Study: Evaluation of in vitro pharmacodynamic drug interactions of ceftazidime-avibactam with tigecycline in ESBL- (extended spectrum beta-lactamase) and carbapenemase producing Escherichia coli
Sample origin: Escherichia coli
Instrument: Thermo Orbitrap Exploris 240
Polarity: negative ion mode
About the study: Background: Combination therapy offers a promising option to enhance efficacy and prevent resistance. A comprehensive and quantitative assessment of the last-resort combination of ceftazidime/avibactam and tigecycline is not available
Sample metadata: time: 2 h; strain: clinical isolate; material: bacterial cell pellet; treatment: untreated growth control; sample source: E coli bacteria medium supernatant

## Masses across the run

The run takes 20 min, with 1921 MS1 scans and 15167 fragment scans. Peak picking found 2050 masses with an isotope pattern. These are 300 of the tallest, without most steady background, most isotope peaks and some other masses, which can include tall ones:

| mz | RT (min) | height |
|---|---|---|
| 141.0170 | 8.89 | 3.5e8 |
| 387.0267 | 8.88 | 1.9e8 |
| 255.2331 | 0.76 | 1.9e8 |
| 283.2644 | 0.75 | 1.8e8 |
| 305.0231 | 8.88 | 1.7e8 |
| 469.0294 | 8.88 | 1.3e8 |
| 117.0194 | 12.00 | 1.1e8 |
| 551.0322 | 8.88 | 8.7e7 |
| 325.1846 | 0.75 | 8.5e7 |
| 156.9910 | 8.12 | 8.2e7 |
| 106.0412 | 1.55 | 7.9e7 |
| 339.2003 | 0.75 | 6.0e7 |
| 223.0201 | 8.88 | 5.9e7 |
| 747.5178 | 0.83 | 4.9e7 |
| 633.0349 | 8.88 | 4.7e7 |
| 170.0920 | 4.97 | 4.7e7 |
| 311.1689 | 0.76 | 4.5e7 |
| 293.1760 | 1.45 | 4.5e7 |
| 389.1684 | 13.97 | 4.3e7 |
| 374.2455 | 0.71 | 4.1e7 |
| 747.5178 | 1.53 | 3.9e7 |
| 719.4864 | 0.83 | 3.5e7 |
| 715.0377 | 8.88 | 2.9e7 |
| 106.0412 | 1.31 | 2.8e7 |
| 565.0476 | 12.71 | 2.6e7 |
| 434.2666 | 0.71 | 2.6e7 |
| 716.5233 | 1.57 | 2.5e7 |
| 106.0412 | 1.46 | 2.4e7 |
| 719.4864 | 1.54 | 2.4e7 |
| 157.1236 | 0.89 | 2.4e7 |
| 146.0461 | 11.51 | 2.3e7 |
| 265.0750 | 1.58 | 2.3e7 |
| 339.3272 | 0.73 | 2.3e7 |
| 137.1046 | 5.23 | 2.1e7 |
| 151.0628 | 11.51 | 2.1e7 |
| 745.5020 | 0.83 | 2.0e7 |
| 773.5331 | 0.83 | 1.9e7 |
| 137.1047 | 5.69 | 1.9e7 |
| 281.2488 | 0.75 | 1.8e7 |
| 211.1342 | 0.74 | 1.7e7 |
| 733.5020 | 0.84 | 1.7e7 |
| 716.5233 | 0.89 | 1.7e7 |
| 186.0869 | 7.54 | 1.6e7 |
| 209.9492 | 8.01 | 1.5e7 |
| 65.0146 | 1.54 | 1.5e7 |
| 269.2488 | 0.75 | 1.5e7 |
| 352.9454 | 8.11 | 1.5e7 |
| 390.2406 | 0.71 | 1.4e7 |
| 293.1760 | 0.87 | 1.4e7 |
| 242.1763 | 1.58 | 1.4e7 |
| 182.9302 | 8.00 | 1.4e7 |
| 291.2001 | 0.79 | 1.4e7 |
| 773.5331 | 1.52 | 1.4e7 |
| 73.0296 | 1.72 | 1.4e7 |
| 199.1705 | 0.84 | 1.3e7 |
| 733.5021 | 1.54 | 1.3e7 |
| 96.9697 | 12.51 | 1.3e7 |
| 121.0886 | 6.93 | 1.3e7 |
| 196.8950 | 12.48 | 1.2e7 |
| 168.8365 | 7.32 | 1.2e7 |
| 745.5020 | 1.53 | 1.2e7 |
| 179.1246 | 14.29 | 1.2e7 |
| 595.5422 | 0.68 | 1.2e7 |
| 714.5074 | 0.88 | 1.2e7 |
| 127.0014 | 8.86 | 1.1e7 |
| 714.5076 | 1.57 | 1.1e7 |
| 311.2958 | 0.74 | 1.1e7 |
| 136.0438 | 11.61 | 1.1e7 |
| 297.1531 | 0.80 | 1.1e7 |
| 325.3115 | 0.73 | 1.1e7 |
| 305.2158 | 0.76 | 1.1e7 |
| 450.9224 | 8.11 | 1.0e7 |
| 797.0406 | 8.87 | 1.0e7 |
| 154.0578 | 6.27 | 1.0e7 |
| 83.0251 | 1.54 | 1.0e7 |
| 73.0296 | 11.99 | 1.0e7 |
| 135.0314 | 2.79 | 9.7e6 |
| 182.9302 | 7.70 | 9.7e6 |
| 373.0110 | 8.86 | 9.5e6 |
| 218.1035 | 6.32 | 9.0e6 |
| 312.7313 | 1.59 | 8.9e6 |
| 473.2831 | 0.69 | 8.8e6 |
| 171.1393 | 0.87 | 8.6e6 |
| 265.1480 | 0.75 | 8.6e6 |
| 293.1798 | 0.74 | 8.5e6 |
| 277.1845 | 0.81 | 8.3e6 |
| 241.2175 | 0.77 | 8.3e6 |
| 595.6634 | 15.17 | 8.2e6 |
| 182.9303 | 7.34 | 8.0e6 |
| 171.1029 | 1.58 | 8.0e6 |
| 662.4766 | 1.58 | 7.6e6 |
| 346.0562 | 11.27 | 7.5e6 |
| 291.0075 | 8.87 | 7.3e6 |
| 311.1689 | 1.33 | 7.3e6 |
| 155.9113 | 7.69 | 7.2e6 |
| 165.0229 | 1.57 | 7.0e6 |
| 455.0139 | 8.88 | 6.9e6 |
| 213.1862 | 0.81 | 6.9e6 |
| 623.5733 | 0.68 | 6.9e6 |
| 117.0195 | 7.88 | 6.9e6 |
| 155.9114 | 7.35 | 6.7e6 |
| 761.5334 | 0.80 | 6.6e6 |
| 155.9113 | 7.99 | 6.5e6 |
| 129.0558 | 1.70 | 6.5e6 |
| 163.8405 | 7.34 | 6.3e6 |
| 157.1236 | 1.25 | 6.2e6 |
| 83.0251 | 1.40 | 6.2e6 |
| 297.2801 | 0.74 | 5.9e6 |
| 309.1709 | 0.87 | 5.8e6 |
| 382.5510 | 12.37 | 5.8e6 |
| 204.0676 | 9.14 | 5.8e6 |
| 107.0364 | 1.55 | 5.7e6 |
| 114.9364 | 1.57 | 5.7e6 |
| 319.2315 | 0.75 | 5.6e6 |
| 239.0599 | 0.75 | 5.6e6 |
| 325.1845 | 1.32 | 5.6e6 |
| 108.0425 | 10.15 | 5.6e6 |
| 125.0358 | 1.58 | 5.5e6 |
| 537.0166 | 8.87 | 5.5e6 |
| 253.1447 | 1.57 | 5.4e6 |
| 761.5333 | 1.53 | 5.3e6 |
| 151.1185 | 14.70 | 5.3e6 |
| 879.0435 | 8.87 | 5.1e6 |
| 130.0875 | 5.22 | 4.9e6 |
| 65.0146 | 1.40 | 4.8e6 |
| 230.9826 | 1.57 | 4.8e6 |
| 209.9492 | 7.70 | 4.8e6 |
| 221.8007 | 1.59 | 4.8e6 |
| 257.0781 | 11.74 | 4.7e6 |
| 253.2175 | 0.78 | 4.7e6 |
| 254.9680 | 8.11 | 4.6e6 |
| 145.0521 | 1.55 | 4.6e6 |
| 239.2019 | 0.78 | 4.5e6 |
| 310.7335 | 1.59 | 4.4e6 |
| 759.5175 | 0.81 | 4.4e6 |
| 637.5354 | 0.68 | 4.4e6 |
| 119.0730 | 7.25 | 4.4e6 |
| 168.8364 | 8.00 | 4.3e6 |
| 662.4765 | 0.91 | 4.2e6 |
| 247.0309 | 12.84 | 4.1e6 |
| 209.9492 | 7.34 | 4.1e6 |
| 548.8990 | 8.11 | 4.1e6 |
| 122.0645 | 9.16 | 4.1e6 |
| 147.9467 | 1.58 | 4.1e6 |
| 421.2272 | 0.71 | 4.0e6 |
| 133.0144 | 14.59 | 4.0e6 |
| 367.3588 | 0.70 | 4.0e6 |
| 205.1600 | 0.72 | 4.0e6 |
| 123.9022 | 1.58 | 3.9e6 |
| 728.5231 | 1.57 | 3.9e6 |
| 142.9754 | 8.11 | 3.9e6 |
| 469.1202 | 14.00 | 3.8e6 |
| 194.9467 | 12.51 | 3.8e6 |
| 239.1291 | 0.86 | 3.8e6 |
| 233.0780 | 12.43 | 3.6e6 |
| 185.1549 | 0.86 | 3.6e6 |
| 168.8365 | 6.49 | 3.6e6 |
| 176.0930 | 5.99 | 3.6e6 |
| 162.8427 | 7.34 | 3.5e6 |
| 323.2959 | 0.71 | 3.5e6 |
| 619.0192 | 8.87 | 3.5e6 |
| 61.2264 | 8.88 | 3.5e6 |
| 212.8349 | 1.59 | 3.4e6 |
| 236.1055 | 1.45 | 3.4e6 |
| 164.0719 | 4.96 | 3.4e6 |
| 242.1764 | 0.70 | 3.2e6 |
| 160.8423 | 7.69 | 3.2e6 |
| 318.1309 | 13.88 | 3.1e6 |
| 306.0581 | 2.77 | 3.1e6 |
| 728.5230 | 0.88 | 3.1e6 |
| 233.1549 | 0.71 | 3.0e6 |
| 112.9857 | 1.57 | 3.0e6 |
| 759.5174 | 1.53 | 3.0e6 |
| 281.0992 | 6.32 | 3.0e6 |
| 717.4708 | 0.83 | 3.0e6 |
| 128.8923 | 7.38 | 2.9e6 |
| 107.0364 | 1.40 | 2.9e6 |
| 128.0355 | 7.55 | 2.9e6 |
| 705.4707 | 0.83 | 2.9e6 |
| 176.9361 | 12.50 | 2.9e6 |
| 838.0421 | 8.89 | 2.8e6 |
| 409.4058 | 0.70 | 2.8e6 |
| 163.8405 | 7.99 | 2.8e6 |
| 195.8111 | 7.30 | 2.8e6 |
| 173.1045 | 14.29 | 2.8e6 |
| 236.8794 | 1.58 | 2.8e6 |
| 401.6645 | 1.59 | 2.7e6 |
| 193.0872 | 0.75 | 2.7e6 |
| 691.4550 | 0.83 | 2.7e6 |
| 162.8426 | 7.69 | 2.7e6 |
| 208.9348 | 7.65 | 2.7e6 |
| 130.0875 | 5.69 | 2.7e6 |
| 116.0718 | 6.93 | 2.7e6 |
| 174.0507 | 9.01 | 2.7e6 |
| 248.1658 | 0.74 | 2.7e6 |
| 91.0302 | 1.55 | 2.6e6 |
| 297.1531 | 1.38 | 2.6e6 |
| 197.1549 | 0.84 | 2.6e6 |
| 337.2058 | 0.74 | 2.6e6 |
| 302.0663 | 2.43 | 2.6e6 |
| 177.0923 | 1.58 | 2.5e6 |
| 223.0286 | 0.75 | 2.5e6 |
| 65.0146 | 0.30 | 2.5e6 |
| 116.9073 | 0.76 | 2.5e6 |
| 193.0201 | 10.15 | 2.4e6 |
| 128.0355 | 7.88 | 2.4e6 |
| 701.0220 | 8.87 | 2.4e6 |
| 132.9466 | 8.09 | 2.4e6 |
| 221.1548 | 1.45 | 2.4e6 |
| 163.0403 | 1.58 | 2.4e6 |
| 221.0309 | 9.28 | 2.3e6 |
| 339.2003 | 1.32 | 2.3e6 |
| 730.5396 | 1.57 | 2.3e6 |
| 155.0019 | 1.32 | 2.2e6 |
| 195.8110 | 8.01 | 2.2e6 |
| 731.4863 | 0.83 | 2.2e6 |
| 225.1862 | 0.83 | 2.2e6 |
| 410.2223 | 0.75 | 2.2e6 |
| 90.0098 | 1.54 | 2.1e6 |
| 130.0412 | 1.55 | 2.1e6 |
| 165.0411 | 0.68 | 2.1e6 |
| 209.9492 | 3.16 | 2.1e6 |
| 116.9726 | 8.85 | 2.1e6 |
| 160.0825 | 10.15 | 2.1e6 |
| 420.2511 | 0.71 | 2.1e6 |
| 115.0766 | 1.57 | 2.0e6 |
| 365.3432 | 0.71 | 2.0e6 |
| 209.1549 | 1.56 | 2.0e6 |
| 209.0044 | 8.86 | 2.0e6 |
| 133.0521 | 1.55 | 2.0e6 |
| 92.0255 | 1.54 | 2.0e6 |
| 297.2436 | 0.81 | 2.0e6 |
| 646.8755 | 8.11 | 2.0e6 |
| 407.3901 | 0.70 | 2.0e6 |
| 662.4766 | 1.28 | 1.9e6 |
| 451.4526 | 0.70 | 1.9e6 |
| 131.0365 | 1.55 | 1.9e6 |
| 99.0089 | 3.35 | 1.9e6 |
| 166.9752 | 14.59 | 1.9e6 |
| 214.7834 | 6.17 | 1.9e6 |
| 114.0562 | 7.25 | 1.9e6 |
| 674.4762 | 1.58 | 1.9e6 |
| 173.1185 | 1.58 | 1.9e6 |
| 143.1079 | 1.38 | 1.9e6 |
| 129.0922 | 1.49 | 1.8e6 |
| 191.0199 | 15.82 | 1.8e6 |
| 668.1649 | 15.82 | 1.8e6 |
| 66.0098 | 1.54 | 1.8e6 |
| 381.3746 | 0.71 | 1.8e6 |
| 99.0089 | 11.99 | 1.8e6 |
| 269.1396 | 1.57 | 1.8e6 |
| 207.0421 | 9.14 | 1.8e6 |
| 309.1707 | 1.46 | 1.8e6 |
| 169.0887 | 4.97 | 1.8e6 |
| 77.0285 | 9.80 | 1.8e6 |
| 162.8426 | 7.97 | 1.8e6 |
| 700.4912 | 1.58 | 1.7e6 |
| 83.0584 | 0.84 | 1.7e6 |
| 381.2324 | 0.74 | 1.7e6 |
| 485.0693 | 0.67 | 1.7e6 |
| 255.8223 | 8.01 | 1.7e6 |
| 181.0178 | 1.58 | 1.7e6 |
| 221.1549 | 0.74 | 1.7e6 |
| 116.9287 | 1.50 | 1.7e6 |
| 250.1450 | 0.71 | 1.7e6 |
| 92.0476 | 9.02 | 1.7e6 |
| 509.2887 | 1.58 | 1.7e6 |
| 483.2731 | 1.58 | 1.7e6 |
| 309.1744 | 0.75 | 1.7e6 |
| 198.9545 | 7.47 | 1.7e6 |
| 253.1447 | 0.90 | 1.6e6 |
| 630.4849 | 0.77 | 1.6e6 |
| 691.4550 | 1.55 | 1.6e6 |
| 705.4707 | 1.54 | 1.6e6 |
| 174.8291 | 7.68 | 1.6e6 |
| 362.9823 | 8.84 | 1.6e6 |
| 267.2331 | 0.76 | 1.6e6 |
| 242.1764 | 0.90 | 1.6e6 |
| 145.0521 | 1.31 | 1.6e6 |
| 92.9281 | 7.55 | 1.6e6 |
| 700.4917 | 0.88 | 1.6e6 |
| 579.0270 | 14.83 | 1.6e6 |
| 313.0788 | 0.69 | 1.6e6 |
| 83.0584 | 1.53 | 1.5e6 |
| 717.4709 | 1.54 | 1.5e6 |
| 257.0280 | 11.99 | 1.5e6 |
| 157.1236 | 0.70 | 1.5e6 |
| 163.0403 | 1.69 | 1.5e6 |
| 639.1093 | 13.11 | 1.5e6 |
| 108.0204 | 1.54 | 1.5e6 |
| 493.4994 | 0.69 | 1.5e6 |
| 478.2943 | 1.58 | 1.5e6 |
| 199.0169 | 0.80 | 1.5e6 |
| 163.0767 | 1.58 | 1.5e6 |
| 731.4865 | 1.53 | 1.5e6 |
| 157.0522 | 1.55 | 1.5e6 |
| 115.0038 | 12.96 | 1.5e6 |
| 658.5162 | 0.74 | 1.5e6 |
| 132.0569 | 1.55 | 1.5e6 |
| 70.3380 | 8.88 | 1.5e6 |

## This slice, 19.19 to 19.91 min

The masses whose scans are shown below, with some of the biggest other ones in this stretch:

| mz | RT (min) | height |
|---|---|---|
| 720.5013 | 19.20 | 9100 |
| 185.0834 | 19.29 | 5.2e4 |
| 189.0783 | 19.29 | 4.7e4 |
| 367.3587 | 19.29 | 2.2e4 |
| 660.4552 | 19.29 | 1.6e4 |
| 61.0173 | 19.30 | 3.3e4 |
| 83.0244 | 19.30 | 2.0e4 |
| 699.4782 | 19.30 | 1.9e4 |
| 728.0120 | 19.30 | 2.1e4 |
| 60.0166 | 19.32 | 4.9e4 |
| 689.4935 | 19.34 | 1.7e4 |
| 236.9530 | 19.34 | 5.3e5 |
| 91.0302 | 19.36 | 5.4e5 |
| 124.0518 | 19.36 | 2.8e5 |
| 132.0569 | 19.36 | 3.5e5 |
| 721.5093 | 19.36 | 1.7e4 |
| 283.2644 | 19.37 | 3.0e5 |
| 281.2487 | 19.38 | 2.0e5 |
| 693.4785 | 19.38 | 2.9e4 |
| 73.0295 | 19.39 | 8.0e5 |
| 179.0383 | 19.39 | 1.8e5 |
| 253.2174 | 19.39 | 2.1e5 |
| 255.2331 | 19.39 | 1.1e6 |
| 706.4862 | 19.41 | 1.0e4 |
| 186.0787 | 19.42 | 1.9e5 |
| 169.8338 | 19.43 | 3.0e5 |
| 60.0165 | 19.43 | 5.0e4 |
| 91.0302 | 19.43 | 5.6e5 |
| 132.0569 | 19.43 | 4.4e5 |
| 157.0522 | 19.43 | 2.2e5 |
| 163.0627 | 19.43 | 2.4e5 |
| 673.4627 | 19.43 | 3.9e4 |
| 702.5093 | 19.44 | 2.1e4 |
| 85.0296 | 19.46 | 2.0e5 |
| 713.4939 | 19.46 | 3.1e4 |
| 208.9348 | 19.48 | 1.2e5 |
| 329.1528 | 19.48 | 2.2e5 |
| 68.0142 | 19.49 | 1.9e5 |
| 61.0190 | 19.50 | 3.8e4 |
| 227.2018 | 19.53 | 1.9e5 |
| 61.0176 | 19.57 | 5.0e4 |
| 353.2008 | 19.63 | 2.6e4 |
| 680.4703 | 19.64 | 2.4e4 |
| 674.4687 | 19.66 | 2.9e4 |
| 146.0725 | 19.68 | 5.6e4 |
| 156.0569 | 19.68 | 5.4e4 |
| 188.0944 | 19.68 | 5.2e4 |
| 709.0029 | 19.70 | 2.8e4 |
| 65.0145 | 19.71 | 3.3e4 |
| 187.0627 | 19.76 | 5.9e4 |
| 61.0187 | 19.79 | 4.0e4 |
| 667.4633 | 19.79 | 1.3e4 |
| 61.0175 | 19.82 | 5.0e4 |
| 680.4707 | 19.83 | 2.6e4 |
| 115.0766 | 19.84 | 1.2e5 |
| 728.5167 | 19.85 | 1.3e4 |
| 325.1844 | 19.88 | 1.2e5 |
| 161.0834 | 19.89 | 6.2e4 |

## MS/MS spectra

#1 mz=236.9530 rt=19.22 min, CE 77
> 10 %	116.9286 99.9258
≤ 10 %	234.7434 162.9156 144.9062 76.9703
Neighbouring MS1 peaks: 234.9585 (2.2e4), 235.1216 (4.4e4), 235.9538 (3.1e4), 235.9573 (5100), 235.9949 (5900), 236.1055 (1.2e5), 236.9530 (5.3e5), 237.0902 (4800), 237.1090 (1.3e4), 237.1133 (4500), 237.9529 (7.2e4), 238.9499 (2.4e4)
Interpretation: Likely inorganic or metal-containing ion. This scan alone may not settle the call.

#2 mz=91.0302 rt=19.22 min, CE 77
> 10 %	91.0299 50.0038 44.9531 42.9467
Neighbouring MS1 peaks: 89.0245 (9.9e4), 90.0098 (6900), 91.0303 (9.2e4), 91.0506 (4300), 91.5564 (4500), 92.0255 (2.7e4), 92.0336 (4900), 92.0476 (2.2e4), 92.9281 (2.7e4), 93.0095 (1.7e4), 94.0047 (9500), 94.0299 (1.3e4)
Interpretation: Ion C5H3N2-, likely [M-H]- of C5H4N2; structure open.
Structure candidates for C5H4N2 [M-H]-, most likely first:
- Pyrrole-2-carbonitrile, N#Cc1ccc[nH]1, p=37%
- 1H-pyrrole-3-carbonitrile, N#Cc1cc[nH]c1, p=5%
- other, p=58%
Peak assignments:
- 91.0299 C5H3N2- precursor
- 50.0038 C3N- (loss of C2H3N)

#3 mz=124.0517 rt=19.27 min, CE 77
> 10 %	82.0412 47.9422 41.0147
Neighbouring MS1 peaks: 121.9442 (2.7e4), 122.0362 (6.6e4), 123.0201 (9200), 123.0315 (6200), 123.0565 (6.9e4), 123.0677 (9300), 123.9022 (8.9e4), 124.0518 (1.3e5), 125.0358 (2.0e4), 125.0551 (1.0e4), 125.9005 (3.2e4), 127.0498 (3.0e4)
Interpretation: Ion C5H6N3O-, likely [M-H]- of C5H7N3O; structure open.
Peak assignments:
- 82.0412 C3H4N3- (loss of C2H2O)

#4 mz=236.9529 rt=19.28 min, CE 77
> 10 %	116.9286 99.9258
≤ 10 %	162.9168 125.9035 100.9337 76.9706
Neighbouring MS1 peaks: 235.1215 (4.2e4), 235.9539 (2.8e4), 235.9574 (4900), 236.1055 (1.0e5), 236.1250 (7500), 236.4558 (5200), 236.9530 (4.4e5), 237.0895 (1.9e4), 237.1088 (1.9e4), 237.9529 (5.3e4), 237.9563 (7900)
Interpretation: Likely inorganic or metal-containing ion. This scan alone may not settle the call.

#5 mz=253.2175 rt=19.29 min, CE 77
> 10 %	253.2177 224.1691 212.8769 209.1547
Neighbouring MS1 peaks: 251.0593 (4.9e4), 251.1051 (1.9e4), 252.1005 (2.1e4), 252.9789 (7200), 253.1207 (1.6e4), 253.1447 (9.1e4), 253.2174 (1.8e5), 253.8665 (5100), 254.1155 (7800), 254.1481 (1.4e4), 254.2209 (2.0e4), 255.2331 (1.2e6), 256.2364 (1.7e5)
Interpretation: A weak lead: FA 16:1, C16H30O2, [M-H]-.
Peak assignments:
- 253.2177 C16H29O2- precursor
- 209.1547 C13H21O2- (loss of C3H8)

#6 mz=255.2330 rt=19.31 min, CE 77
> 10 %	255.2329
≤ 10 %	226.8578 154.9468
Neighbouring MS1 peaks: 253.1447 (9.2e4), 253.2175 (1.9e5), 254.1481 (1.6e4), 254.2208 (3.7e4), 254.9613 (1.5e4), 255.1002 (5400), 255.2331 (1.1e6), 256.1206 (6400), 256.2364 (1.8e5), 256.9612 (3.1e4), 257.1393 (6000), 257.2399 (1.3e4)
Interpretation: Ion formula C16H31O2-; adduct and structure open. This scan alone may not settle the call.

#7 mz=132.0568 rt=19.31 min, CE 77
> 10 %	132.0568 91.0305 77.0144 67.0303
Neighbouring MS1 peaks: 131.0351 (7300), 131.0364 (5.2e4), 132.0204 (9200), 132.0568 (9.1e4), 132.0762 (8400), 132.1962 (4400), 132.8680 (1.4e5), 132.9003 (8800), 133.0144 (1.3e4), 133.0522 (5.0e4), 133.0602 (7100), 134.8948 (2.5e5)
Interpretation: Ion C7H6N3-, likely [M-H]- of C7H7N3; structure open. This scan alone may not settle the call.
Structure candidates for C7H7N3 [M-H]-, most likely first:
- 2-(1H-pyrrol-2-yl)-1H-imidazole, c1c[nH]c(-c2ncc[nH]2)c1, p=22%
- other, p=78%
Peak assignments:
- 132.0568 C7H6N3- precursor
- 91.0305 C5H3N2- (loss of C2H3N)
- 77.0144 C4HN2- (loss of C3H5N)
- 67.0303 C3H3N2- (loss of C4H3N)

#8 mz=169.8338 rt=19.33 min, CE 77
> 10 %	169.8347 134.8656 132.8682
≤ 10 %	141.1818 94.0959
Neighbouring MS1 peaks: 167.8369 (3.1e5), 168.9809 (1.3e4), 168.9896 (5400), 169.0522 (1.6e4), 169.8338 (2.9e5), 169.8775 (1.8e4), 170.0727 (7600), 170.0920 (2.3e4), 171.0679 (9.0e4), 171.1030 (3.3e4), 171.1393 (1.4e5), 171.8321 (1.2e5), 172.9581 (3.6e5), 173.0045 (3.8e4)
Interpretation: Likely inorganic or metal-containing ion. This scan alone may not settle the call.

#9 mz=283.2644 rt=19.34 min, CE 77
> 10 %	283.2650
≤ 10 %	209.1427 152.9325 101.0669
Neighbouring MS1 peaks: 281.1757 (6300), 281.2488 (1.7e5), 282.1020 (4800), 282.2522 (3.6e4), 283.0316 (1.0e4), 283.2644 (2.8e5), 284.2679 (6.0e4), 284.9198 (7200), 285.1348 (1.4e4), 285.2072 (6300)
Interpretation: Ion formula C18H35O2-; adduct and structure open.

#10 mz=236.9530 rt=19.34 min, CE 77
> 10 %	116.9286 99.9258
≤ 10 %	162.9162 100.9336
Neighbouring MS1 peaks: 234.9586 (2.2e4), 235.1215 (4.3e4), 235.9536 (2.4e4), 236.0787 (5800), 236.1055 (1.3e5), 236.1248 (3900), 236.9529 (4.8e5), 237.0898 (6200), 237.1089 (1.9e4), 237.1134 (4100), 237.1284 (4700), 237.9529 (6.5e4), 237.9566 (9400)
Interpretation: Likely metal adduct ion.

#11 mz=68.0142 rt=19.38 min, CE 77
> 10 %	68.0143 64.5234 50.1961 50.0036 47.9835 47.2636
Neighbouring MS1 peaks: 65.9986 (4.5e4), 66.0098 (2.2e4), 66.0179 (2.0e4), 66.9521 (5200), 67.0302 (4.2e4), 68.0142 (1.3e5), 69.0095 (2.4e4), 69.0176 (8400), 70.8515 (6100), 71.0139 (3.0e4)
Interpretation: Ion C3H2NO-, likely [M-H]- of C3H3NO; structure open.
Peak assignments:
- 68.0143 C3H2NO- precursor
- 50.0036 C3N- (loss of H2O)

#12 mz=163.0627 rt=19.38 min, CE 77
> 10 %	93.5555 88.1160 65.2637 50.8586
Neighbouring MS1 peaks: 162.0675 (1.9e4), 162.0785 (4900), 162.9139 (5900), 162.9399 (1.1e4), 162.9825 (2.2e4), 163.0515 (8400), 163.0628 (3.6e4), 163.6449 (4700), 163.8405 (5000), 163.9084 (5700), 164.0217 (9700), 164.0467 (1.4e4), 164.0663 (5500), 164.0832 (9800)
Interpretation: Ion formula C7H7N4O-; adduct and structure open. This scan alone may not settle the call. Some main peaks are unassigned, so the spectrum may be mixed. The spectrum may be mixed.

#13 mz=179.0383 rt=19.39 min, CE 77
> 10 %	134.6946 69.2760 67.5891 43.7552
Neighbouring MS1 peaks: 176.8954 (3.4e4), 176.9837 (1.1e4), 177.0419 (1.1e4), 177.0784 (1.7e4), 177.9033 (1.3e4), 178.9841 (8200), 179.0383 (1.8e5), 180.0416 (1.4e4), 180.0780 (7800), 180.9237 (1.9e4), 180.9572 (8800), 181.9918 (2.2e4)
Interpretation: Tentative composition C6H11O4S-. This scan alone may not settle the call. Some main peaks are unassigned, so the spectrum may be mixed.

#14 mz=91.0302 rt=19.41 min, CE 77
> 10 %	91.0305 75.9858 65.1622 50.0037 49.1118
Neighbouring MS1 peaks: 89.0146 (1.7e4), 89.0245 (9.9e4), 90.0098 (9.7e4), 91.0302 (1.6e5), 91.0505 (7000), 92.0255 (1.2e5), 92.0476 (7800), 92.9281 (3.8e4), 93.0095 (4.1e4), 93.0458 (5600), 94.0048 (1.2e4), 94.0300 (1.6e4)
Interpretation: Ion formula C5H3N2-; adduct and structure open. This scan alone may not settle the call.

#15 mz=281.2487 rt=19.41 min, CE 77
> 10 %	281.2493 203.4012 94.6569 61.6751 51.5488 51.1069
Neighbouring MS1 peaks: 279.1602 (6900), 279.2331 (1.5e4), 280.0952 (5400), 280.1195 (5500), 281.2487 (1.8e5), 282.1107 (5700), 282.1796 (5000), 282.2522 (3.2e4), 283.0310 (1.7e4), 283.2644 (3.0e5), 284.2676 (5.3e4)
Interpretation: Ion formula C18H33O2-; adduct and structure open. This scan alone may not settle the call.

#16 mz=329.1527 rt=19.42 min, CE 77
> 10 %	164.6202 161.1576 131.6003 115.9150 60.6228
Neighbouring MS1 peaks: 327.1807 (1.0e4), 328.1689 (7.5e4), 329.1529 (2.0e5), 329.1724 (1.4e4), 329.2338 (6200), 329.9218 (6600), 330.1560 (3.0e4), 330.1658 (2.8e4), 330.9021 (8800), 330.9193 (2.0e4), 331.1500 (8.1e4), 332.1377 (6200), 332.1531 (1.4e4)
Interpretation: Tentative composition C17H26ClO4-. This scan alone may not settle the call. Some main peaks are unassigned, so the spectrum may be mixed.

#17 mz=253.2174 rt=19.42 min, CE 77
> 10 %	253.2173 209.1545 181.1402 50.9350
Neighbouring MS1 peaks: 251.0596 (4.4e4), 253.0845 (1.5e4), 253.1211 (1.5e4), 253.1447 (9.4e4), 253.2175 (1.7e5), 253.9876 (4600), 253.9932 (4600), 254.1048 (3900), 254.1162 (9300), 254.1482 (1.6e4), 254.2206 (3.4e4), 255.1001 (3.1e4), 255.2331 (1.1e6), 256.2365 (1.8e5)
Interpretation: Ion C16H29O2-, likely [M-H]- of C16H30O2; structure open.

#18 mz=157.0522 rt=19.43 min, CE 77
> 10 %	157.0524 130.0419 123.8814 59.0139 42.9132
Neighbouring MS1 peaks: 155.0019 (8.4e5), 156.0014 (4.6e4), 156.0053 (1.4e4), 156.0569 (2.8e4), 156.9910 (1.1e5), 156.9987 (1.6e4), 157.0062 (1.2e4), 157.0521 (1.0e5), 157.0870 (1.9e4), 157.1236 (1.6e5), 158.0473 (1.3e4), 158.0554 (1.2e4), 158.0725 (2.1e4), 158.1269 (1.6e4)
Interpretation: Ion formula C8H5N4-; adduct and structure open. This scan alone may not settle the call. The spectrum may be mixed.

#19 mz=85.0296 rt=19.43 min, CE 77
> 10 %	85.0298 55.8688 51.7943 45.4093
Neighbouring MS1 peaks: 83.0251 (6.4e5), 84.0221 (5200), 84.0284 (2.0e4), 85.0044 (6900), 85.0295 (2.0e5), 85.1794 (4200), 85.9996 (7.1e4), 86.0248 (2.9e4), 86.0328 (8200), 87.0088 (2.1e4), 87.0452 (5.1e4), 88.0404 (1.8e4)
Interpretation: Tentative composition C4H5O2-. This scan alone may not settle the call.

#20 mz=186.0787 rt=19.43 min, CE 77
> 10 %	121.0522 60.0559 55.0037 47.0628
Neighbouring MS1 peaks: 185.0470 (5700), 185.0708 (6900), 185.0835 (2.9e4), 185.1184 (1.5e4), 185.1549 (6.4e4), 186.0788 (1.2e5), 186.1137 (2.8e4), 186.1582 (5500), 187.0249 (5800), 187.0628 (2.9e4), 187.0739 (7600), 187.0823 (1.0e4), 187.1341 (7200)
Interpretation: Tentative composition C9H8N5-.

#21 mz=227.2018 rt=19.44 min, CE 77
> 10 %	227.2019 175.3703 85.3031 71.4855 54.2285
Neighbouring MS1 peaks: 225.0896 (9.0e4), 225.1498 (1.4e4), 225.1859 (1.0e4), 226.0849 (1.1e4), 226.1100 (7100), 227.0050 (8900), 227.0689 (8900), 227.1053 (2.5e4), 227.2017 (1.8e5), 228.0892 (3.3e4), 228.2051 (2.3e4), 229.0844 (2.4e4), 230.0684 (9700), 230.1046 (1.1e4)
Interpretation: Ion formula C14H27O2-; adduct and structure open. This scan alone may not settle the call.

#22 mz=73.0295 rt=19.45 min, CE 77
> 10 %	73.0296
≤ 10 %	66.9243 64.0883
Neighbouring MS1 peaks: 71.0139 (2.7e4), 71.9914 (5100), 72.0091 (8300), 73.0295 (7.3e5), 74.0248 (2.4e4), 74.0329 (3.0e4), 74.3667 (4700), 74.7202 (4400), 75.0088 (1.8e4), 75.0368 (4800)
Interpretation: Ion formula C3H5O2-; adduct and structure open. This scan alone may not settle the call.

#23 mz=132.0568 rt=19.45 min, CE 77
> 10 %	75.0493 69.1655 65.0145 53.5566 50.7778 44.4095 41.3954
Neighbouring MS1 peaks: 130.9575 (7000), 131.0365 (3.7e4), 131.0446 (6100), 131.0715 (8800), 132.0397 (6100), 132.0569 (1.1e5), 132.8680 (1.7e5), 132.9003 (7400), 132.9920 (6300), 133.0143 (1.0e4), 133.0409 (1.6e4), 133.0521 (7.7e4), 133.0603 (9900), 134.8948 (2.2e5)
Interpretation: Ion formula C7H6N3-; adduct and structure open. This scan alone may not settle the call. Some main peaks are unassigned, so the spectrum may be mixed.

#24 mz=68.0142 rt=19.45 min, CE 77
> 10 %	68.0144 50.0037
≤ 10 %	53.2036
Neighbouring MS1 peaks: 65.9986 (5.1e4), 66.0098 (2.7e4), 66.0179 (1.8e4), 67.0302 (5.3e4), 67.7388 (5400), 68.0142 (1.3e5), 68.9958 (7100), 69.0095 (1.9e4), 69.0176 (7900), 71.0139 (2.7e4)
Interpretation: Ion C3H2NO-, likely [M-H]- of C3H3NO; structure open. This scan alone may not settle the call.
Peak assignments:
- 68.0144 C3H2NO- precursor
- 50.0037 C3N- (loss of H2O)

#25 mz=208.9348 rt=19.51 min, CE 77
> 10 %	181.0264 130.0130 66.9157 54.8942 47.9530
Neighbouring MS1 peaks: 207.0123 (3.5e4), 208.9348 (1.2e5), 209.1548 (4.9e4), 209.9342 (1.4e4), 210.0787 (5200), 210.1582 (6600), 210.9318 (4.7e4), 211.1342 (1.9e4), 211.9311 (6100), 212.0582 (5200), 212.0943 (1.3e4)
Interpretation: Likely inorganic or metal-containing ion.

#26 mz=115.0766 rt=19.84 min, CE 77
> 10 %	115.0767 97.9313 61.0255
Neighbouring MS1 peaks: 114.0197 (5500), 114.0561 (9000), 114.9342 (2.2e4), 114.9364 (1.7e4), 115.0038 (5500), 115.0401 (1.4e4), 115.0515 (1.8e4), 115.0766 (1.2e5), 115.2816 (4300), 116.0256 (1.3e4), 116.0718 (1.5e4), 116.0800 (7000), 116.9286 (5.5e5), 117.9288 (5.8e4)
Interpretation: Ion formula C6H11O2-; adduct and structure open. This scan alone may not settle the call.

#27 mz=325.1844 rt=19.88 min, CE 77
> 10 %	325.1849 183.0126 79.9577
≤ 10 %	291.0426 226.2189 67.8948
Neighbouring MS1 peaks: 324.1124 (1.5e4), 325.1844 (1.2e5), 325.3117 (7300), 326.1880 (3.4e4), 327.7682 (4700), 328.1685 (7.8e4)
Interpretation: Ion C18H29O3S-, likely [M-H]- of C18H30O3S; structure open.
Structure candidates for C18H30O3S [M-H]-, most likely first:
- 2-dodecylbenzenesulfonic acid, CCCCCCCCCCCCc1ccccc1S(=O)(=O)O, p=41%
- Dodecylbenzenesulfonic acid, CCCCCCCCCCCCc1ccc(S(=O)(=O)O)cc1, p=6%
- 3-dodecylbenzenesulfonic acid, CCCCCCCCCCCCc1cccc(S(=O)(=O)O)c1, p=5%
- 4-dodecan-3-ylbenzenesulfonic acid, CCCCCCCCCC(CC)c1ccc(S(=O)(=O)O)cc1, p=5%
- other, p=43%
Peak assignments:
- 325.1849 C18H29O3S- precursor
- 183.0126 C8H7O3S-

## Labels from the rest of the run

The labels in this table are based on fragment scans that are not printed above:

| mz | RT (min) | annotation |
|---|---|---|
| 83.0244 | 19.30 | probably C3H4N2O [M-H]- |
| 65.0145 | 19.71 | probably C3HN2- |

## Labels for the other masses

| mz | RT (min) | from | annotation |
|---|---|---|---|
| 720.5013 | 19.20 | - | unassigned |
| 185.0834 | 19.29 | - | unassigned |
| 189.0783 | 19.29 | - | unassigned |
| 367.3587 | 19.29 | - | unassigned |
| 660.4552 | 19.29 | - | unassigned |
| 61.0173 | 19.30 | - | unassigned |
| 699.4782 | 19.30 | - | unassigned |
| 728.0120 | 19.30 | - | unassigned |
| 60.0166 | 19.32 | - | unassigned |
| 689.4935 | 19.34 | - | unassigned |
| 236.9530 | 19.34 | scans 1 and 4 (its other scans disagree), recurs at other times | probably an inorganic or metal-containing ion (perhaps background, or a peak's tail) |
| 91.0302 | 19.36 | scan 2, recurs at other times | probably C5H4N2 [M-H]- (perhaps background, or a peak's tail) |
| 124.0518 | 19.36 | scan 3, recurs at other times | probably C5H7N3O [M-H]- (perhaps background, or a peak's tail) |
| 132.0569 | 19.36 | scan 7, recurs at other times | probably C7H7N3 [M-H]- (perhaps background, or a peak's tail) |
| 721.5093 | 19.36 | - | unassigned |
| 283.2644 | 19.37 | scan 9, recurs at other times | probably C18H35O2- (perhaps background, or a peak's tail) |
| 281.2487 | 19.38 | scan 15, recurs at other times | probably C18H33O2- (perhaps background, or a peak's tail) |
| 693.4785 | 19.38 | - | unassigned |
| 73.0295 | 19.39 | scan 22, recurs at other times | probably C3H5O2- (perhaps background, or a peak's tail) |
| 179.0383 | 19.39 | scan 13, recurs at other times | tentatively C6H11O4S- (the spectrum may be mixed) (perhaps background, or a peak's tail) |
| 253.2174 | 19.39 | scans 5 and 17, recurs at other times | tentatively FA 16:1, C16H30O2 [M-H]- (perhaps background, or a peak's tail) |
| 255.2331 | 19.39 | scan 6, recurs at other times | probably C16H31O2- (perhaps background, or a peak's tail) |
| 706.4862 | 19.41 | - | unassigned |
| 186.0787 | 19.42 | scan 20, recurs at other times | tentatively C9H8N5- (perhaps background, or a peak's tail) |
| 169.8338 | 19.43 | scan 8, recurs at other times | probably an inorganic or metal-containing ion (perhaps background, or a peak's tail) |
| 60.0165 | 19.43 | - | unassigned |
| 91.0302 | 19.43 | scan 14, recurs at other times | probably C5H3N2- (perhaps background, or a peak's tail) |
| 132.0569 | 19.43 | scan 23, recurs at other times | probably C7H6N3- (the spectrum may be mixed) (perhaps background, or a peak's tail) |
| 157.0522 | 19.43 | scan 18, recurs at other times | probably C8H5N4- (the spectrum may be mixed) (perhaps background, or a peak's tail) |
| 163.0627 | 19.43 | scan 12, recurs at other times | probably C7H7N4O- (the spectrum may be mixed) (perhaps background, or a peak's tail) |
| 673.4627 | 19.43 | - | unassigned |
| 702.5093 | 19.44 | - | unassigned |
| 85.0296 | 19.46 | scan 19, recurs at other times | tentatively C4H5O2- (perhaps background, or a peak's tail) |
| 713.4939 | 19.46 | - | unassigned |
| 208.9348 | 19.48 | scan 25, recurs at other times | probably an inorganic or metal-containing ion (perhaps background, or a peak's tail) |
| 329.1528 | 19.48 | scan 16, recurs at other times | tentatively C17H26ClO4- (the spectrum may be mixed) (perhaps background, or a peak's tail) |
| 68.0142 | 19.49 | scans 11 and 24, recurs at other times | probably C3H3NO [M-H]- (perhaps background, or a peak's tail) |
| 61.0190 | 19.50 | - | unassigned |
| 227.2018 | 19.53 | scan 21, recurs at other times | probably C14H27O2- (perhaps background, or a peak's tail) |
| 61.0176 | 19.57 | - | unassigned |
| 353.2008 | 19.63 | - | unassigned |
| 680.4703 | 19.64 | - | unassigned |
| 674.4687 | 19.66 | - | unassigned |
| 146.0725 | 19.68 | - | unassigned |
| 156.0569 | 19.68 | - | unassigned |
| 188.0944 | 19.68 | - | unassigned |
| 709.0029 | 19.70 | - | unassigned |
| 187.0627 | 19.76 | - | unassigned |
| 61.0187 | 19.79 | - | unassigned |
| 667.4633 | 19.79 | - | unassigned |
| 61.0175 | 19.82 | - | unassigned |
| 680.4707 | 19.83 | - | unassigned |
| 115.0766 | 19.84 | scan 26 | probably C6H11O2- |
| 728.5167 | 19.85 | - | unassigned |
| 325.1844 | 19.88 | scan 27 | probably C18H30O3S [M-H]- |
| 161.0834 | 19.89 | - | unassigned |